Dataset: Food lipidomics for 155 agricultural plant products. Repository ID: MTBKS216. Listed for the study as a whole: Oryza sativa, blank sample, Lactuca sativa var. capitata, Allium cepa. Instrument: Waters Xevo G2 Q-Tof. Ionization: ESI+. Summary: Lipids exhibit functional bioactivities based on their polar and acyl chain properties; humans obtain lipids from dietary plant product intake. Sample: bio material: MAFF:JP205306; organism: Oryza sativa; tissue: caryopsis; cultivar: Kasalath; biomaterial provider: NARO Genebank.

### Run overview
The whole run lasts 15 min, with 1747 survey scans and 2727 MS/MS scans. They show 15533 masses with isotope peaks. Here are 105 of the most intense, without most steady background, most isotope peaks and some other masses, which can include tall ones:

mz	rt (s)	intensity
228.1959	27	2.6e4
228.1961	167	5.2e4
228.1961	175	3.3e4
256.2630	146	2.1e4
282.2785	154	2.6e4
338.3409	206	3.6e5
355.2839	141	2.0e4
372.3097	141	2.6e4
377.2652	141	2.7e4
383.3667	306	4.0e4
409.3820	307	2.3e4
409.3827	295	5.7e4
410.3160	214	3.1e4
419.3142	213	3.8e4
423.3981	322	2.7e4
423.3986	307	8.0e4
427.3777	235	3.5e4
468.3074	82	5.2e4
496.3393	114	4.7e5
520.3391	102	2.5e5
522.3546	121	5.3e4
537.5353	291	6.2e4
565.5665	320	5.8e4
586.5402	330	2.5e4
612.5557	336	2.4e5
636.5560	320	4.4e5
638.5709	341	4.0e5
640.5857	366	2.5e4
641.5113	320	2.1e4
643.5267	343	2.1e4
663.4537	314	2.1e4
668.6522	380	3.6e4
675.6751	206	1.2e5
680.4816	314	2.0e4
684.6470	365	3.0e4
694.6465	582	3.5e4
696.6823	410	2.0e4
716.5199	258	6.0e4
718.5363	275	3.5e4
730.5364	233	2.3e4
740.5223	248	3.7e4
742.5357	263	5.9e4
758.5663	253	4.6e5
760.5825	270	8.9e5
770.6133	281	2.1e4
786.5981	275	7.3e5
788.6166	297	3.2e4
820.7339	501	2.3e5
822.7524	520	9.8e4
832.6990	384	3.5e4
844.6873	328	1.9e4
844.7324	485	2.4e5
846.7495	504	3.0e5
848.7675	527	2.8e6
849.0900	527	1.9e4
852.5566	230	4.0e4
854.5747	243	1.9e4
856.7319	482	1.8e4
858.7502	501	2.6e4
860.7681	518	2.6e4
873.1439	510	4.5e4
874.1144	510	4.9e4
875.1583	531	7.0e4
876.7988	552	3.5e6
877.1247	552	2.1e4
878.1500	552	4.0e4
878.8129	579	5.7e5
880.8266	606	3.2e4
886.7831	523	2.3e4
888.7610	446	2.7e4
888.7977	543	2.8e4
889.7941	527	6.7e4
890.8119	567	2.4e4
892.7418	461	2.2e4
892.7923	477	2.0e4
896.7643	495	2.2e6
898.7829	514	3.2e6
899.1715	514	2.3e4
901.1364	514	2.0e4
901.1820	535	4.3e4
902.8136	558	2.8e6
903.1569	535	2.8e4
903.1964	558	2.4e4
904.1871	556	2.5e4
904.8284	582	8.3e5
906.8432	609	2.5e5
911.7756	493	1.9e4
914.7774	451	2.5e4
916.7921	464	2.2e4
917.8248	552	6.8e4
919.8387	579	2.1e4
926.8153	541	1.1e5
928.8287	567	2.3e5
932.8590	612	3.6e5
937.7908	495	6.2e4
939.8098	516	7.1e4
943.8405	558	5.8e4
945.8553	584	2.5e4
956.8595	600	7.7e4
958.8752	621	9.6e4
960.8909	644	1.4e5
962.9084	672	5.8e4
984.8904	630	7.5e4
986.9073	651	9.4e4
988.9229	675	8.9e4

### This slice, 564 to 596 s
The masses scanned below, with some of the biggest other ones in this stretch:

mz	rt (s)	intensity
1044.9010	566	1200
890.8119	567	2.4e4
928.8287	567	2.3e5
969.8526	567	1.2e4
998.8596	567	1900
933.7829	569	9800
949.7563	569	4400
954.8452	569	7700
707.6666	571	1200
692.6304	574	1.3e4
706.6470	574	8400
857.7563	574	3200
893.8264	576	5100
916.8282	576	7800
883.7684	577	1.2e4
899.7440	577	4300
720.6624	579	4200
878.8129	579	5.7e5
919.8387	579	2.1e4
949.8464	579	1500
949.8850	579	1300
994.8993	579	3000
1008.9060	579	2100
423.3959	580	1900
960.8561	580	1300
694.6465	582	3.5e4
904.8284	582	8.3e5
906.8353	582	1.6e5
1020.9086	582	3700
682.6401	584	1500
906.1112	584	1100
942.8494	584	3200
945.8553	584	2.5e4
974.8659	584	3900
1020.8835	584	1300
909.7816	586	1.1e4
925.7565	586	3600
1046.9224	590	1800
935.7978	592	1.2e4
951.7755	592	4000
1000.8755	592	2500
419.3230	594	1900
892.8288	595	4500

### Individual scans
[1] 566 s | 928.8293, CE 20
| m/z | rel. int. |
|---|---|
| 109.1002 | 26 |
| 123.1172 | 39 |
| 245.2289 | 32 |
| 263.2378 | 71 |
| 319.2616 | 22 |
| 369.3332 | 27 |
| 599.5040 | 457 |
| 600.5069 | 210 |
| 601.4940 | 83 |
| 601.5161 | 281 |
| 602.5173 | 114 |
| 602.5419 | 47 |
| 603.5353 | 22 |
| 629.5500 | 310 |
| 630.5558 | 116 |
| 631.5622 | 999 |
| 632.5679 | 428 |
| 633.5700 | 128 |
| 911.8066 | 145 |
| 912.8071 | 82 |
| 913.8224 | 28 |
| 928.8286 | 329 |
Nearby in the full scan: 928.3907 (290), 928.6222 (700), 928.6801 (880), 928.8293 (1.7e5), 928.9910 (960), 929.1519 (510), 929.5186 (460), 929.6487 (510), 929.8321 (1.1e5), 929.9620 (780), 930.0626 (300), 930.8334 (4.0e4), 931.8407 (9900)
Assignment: Lipid: TG 56:4 (C59H106O6, [M+NH4]+).
Annotated peaks: 928.8286 C59H110NO6+ (precursor); 912.8071 C58H106NO6+ (loss of CH4); 911.8066 C59H107O6+ (loss of NH3); 631.5622 C41H75O4+; 629.5500 C41H73O4+; 601.5161 C39H69O4+; 599.5040 C39H67O4+; 263.2378 C18H31O+

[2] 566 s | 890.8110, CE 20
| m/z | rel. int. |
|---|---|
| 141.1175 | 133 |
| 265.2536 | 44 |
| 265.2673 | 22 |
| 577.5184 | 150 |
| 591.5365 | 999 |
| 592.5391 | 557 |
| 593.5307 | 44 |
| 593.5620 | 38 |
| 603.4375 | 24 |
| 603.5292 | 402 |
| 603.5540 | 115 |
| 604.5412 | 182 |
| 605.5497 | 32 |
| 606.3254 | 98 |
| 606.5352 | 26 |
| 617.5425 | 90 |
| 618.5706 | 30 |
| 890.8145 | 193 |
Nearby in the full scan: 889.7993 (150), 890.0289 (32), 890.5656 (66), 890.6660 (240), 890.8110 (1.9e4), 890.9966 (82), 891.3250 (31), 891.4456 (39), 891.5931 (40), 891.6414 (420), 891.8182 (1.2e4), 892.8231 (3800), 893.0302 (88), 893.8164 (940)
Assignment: triacylglycerol; TG 53:2; C56H104O6; [M+NH4]+.
Annotated peaks: 890.8145 C56H108NO6+ (precursor); 604.5412 C39H72O4+•; 603.5540 C36H75O6+; 591.5365 C38H71O4+; 577.5184 C37H69O4+; 265.2536 C18H33O+

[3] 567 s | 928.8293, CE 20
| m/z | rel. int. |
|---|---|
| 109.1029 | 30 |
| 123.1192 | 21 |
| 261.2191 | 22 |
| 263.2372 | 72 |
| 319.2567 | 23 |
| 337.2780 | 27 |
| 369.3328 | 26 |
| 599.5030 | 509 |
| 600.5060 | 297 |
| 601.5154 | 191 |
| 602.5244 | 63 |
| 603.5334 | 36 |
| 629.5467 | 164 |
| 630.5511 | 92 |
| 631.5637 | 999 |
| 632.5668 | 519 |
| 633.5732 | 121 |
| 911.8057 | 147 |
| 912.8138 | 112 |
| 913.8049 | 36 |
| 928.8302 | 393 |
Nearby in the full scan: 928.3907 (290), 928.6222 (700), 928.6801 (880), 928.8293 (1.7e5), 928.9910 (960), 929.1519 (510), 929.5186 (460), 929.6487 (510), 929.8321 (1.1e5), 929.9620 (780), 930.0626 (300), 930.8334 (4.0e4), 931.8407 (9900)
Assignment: Lipid: TG 56:4 (C59H106O6, [M+NH4]+). Only the total of carbons and double bonds is known.
Annotated peaks: 928.8302 C59H110NO6+ (precursor); 912.8138 C59H108O6+•; 911.8057 C59H107O6+ (loss of NH3); 633.5732 C40H75NO4+•; 631.5637 C41H75O4+; 629.5467 C41H73O4+; 601.5154 C39H69O4+; 599.5030 C39H67O4+; 263.2372 C18H31O+

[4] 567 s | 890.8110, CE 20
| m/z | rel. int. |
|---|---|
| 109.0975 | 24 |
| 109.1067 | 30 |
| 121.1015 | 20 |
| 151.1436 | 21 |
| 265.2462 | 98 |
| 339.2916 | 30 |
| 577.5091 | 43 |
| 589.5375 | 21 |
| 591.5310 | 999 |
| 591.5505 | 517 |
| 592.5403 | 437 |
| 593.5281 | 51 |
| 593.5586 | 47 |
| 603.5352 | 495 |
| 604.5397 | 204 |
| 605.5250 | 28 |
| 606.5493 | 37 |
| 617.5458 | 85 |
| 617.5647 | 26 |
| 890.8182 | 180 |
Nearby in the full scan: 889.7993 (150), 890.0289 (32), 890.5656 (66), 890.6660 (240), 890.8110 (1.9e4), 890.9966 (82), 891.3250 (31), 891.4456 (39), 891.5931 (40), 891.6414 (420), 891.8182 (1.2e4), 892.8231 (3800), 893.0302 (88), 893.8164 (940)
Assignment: [M+NH4]+ of TG 53:2, C56H104O6 (rule-based lipid annotation).
Annotated peaks: 890.8182 C56H108NO6+ (precursor); 617.5458 C40H73O4+; 603.5352 C39H71O4+; 591.5310 C38H71O4+

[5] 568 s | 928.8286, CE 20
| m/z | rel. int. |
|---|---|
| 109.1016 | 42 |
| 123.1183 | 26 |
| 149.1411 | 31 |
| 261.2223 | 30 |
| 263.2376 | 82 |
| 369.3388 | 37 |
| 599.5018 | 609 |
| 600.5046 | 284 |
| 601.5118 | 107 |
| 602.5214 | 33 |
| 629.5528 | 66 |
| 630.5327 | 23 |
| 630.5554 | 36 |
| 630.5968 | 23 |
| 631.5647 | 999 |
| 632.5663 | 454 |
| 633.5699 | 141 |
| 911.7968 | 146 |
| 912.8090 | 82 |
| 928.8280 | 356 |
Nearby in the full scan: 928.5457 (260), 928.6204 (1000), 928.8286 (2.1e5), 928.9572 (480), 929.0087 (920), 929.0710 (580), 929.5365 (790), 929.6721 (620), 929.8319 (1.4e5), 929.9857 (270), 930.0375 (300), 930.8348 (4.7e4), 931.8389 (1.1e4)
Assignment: Level 3: TG 56:4 | C59H106O6 | [M+NH4]+. Sum composition; the individual chains are not resolved.
Annotated peaks: 928.8280 C59H110NO6+ (precursor); 631.5647 C41H75O4+; 629.5528 C41H73O4+; 599.5018 C39H67O4+; 263.2376 C18H31O+; 109.1016 C8H13+

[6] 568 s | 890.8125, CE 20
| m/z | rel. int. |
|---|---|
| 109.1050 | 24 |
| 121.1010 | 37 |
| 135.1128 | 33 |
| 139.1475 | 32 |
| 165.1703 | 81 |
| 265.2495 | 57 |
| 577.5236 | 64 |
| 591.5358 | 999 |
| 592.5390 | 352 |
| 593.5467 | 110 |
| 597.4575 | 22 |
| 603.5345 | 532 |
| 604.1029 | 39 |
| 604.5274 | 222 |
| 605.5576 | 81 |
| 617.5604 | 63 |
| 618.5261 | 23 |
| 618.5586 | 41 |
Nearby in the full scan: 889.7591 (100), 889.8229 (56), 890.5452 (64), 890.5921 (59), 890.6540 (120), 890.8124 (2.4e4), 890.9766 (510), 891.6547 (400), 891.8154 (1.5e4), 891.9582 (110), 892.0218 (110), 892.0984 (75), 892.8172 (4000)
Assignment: Composition C56H108NO6+; not identified further. Estimated probability 0.99. Likely class: Glycerolipids.
Annotated peaks: 604.5274 C38H70NO4+; 603.5345 C39H71O4+; 593.5467 C38H73O4+; 591.5358 C38H71O4+; 577.5236 C37H69O4+

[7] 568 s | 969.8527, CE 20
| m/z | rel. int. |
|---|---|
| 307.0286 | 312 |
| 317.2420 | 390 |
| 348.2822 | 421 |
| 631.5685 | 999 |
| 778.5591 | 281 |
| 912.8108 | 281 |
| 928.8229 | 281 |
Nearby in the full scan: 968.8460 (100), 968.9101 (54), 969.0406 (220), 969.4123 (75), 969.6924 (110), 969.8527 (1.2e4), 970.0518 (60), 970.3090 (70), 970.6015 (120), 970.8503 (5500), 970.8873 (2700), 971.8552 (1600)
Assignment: Composition C61H113N2O6+; not identified further. Another ion of the same compound would help confirm this. Estimated probability 0.97.
Annotated peaks: 928.8229 C58H108N2O6+•; 631.5685 C41H75O4+; 348.2822 C26H36+•; 317.2420 C16H33N2O4+

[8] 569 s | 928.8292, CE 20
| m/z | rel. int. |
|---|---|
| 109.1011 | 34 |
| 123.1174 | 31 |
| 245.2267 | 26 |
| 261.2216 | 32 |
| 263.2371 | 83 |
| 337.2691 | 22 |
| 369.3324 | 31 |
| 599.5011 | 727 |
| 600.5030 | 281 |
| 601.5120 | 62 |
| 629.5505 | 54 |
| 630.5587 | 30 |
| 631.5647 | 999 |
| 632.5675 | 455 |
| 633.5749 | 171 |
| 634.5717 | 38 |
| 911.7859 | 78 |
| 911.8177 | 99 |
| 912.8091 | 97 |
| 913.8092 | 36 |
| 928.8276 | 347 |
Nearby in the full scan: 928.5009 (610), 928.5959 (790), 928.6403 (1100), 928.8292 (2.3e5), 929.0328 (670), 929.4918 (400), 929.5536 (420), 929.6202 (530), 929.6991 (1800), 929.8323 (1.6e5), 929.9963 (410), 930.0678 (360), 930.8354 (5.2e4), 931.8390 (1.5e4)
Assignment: Composition C59H110NO6+; not identified further. Estimated probability 0.98. Likely class: Glycerolipids.
Annotated peaks: 928.8276 C59H110NO6+ (precursor); 631.5647 C41H75O4+; 629.5505 C41H73O4+; 599.5011 C39H67O4+; 263.2371 C18H31O+

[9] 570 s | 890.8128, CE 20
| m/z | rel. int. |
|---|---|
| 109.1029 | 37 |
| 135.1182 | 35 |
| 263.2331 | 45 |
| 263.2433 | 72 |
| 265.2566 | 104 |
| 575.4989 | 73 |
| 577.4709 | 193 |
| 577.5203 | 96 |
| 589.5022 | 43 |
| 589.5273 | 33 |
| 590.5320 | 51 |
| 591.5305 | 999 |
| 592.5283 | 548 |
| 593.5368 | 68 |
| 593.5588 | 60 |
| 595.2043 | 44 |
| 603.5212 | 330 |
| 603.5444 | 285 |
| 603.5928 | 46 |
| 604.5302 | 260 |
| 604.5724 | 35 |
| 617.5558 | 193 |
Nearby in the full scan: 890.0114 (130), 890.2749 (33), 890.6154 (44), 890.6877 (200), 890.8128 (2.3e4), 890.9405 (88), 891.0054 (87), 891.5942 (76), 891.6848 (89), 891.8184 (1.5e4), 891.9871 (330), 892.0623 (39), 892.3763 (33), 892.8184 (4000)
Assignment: Composition C56H108NO6+; not identified further. Estimated probability 0.98. Likely class: Glycerolipids.
Annotated peaks: 604.5302 C38H70NO4+; 603.5212 C38H69NO4+•; 592.5283 C37H70NO4+; 591.5305 C38H71O4+; 590.5320 C34H72NO6+; 577.5203 C37H69O4+; 577.4709 C35H63NO5+•

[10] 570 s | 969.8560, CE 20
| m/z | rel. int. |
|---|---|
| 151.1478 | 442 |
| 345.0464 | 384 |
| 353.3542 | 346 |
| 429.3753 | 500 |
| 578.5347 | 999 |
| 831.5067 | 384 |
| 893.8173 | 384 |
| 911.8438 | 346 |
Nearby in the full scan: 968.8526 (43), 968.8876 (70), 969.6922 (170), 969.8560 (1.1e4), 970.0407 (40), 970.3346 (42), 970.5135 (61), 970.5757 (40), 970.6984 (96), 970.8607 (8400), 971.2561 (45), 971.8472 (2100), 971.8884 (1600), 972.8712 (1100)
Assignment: Composition C61H113N2O6+; not identified further. Another ion of the same compound would help confirm this. Estimated probability 0.97.
Annotated peaks: 911.8438 C60H111O5+ (loss of CH2N2O); 893.8173 C59H107NO4+•; 429.3753 C29H49O2+; 353.3542 C22H45N2O+; 151.1478 C11H19+

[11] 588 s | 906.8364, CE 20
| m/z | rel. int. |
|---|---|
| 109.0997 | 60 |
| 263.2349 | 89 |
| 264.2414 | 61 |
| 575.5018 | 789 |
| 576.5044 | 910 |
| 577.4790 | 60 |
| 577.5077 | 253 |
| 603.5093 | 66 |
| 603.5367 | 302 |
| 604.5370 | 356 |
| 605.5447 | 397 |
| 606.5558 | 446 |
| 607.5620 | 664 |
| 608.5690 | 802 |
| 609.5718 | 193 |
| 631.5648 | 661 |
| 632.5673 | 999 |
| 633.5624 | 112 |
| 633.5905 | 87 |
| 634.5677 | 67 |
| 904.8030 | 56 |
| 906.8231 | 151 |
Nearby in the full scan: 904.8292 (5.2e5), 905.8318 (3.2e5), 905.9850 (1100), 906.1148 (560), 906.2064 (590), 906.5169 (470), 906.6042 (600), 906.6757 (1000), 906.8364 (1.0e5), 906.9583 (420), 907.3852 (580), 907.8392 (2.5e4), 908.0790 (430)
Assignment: Composition C57H110NO6+; not identified further. What was isolated is the M+2 isotope of that ion.

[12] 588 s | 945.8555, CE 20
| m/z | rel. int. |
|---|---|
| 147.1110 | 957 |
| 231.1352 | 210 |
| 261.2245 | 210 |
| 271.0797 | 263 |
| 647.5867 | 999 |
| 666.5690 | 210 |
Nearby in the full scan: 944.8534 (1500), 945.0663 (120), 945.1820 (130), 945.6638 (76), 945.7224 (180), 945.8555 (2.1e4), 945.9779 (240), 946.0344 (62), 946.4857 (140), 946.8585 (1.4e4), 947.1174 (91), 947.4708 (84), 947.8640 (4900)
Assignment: Composition C59H113N2O6+; not identified further. Another ion of the same compound would help confirm this.

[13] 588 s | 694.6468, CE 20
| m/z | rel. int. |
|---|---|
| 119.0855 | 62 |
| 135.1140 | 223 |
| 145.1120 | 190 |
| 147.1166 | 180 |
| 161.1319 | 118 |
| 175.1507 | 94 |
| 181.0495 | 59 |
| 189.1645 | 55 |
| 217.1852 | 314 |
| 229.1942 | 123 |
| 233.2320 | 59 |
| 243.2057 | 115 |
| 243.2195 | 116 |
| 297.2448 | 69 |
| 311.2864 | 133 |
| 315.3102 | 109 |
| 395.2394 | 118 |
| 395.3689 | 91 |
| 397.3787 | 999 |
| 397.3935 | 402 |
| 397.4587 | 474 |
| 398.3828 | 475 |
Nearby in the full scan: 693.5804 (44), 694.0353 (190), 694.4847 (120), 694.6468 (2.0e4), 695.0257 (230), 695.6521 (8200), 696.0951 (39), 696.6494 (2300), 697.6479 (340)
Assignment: Composition C47H84NO2+; not identified further. Much of the strong signal is not assigned to this ion.

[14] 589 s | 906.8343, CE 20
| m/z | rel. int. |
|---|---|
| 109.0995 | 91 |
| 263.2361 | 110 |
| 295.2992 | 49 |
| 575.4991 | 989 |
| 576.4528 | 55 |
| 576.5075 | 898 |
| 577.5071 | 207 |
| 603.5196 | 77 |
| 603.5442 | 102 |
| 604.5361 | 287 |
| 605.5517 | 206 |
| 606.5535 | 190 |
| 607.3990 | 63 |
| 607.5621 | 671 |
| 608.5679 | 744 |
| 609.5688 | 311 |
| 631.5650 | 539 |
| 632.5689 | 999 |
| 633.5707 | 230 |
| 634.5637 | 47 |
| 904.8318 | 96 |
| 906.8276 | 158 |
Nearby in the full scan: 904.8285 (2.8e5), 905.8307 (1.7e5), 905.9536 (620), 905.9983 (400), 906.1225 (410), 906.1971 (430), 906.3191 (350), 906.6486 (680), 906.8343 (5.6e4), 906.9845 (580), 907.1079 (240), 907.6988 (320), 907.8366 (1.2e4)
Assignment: Composition C57H110NO6+; not identified further. Estimated probability 0.90. Likely class: Glycerolipids. What was isolated is the M+2 isotope of that ion.

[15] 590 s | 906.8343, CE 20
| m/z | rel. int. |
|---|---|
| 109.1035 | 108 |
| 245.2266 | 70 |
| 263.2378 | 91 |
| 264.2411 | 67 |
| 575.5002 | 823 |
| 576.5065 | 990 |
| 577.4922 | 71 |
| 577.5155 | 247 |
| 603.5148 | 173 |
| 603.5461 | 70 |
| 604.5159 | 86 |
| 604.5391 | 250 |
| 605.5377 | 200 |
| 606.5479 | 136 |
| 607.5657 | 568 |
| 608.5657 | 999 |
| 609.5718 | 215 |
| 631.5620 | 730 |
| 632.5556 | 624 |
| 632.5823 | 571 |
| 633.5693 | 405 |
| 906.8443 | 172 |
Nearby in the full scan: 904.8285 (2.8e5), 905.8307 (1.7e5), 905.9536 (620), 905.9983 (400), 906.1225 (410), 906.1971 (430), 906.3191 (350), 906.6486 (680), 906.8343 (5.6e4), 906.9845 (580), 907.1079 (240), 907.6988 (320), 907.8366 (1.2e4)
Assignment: Best ion formula, uncertain: C57H110NO6+. Estimated probability 0.89. Likely class: Glycerolipids. What was isolated is the M+2 isotope of that ion.

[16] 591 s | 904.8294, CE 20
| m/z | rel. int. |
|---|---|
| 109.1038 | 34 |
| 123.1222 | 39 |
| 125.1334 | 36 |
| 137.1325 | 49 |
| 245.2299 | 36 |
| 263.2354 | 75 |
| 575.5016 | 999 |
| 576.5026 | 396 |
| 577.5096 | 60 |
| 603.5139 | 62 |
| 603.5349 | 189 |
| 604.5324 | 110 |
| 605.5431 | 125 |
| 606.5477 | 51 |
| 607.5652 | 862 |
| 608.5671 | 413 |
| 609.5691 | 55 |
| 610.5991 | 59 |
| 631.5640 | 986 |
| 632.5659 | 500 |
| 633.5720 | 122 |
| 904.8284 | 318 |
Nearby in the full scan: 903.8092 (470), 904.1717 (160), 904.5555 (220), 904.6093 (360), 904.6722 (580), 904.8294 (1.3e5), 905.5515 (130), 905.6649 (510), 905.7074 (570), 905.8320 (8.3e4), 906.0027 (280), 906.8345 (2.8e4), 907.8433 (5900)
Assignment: Composition C57H110NO6+; not identified further. Estimated probability 1.00. Likely class: Glycerolipids.
Annotated peaks: 904.8284 C57H110NO6+ (precursor); 632.5659 C40H74NO4+; 631.5640 C41H75O4+; 607.5652 C39H75O4+; 604.5324 C38H70NO4+; 603.5349 C39H71O4+; 575.5016 C37H67O4+; 263.2354 C18H31O+; 137.1325 C10H17+

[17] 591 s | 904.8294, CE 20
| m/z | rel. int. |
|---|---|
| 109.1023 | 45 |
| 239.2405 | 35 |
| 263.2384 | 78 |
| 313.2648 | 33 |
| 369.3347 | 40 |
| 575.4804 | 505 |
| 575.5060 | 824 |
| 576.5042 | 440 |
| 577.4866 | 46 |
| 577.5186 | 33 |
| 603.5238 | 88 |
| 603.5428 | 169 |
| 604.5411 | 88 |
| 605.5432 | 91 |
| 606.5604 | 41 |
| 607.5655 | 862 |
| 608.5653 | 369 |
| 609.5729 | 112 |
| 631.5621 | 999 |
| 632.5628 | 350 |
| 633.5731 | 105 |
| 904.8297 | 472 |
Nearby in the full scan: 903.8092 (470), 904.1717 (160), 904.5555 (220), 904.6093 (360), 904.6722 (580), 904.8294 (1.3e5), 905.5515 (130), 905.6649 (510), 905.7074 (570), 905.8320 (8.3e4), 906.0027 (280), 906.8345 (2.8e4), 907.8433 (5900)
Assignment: Composition C57H110NO6+; not identified further. Estimated probability 1.00. Likely class: Glycerolipids.
Annotated peaks: 904.8297 C57H110NO6+ (precursor); 633.5731 C40H75NO4+•; 631.5621 C41H75O4+; 608.5653 C38H74NO4+; 607.5655 C39H75O4+; 575.5060 C37H67O4+; 369.3347 C23H45O3+; 263.2384 C18H31O+; 109.1023 C8H13+

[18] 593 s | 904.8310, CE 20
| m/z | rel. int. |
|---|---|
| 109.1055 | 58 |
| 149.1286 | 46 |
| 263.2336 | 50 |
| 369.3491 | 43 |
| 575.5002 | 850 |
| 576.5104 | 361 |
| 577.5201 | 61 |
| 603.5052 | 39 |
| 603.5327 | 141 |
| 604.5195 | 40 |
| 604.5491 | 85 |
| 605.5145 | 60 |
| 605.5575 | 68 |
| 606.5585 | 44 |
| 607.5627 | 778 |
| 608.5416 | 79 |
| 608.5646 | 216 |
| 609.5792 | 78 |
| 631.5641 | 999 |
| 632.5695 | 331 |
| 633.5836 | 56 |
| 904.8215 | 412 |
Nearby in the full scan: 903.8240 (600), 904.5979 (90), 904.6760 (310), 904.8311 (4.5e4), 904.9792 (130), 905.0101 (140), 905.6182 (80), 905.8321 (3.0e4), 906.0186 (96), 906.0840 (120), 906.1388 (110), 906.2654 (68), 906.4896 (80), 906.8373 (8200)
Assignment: Composition C57H110NO6+; not identified further. Estimated probability 1.00. Likely class: Glycerolipids.
Annotated peaks: 633.5836 C41H77O4+; 631.5641 C41H75O4+; 609.5792 C39H77O4+; 607.5627 C39H75O4+; 605.5145 C38H69O5+; 604.5491 C35H74NO6+; 603.5327 C39H71O4+; 577.5201 C37H69O4+; 576.5104 C37H68O4+•; 575.5002 C37H67O4+; 369.3491 C27H45+

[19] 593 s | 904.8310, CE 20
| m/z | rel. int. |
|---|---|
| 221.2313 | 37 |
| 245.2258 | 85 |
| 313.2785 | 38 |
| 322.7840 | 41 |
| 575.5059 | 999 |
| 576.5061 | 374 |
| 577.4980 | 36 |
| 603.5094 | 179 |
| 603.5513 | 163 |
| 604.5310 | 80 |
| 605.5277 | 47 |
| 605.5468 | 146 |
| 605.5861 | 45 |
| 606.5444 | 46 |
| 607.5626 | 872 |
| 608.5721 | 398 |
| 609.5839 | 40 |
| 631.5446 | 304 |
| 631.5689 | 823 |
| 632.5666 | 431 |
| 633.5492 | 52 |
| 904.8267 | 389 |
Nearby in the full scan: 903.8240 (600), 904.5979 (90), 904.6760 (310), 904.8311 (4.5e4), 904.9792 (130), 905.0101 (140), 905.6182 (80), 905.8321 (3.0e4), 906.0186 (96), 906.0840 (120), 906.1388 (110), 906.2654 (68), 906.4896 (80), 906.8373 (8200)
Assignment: Level 3: TG 54:2 | C57H106O6 | [M+NH4]+.
Annotated peaks: 904.8267 C57H110NO6+ (precursor); 631.5689 C41H75O4+; 607.5626 C39H75O4+; 606.5444 C38H72NO4+; 605.5861 C40H77O3+; 605.5468 C39H73O4+; 604.5310 C38H70NO4+; 603.5513 C36H75O6+; 575.5059 C37H67O4+; 245.2258 C18H29+

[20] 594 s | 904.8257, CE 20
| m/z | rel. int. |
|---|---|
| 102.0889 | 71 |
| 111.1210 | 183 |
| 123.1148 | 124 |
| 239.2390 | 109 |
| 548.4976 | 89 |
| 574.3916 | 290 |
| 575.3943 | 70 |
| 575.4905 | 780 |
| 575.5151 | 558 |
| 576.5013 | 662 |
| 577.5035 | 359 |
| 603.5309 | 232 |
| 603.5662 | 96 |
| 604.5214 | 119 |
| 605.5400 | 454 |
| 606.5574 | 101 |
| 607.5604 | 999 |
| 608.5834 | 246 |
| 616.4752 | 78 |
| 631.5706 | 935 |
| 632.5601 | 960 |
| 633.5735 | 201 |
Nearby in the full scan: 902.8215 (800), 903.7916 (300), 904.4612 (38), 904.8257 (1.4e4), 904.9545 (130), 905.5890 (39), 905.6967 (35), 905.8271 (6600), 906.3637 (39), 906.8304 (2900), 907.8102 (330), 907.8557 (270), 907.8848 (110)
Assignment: Composition C57H110NO6+; not identified further. Estimated probability 0.92. Likely class: Glycerolipids.
Annotated peaks: 632.5601 C40H74NO4+; 631.5706 C41H75O4+; 605.5400 C38H71NO4+•; 603.5309 C39H71O4+; 577.5035 C36H67NO4+•; 576.5013 C36H66NO4+; 575.4905 C36H65NO4+•

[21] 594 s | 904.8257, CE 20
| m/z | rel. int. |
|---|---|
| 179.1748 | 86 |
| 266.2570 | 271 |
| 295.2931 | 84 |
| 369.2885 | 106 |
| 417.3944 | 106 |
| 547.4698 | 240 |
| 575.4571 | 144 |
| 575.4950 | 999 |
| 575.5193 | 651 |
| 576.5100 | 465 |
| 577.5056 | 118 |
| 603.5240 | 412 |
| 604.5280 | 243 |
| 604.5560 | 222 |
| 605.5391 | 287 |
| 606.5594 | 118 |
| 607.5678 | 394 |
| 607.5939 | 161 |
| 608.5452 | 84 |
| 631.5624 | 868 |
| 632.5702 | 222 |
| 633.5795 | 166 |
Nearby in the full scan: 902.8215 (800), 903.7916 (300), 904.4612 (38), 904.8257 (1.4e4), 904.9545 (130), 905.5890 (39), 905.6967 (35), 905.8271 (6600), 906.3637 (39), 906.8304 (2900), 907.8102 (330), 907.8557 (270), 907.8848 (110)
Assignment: Best ion formula, uncertain: C57H110NO6+. Estimated probability 0.84.
Annotated peaks: 633.5795 C41H77O4+; 632.5702 C41H76O4+•; 631.5624 C41H75O4+; 607.5678 C39H75O4+; 605.5391 C38H71NO4+•; 604.5280 C38H70NO4+; 603.5240 C38H69NO4+•; 577.5056 C36H67NO4+•; 576.5100 C37H68O4+•; 575.4950 C36H65NO4+•; 547.4698 C35H63O4+; 417.3944 C25H53O4+

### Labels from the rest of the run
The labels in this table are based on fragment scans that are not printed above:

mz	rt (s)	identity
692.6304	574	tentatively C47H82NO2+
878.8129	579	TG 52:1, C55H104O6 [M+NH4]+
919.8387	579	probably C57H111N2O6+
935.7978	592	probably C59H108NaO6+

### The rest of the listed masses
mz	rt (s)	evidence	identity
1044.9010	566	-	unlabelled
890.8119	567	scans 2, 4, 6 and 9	TG 53:2, C56H104O6 [M+NH4]+
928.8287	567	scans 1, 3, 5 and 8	TG 56:4, C59H106O6 [M+NH4]+
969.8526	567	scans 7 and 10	probably C61H113N2O6+
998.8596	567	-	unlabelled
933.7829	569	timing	probably [M+Na]+ of the molecule that gives 928.8287 (TG 56:4)
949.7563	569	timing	probably [M+K]+ of the molecule that gives 928.8287 (TG 56:4)
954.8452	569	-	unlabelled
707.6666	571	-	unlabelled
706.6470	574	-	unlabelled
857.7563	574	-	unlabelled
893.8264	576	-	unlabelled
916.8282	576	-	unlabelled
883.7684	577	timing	probably [M+Na]+ of the molecule that gives 878.8129 (TG 52:1)
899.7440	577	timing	probably [M+K]+ of the molecule that gives 878.8129 (TG 52:1)
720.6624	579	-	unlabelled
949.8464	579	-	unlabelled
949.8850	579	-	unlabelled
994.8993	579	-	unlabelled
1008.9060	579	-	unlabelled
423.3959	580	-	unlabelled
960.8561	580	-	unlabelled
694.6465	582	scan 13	probably C47H84NO2+ (the spectrum may be mixed)
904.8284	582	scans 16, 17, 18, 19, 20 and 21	TG 54:2, C57H106O6 [M+NH4]+
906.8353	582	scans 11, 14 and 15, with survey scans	probably an isotope peak of 904.8284
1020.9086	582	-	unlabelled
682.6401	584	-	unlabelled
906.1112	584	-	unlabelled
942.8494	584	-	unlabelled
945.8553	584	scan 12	probably C59H113N2O6+
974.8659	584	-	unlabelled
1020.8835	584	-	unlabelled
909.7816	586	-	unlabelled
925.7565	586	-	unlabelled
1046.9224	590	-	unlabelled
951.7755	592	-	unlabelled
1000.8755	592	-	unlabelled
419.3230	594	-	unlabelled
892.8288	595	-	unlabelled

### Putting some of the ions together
- At 567 s, 3 masses probably come from one molecule, TG 56:4 (C59H106O6): 928.8287 [M+NH4]+, 933.7829 [M+Na]+ and 949.7563 [M+K]+.
- At 579 s, 3 masses probably come from one molecule, TG 52:1 (C55H104O6): 878.8129 [M+NH4]+, 883.7684 [M+Na]+ and 899.7440 [M+K]+.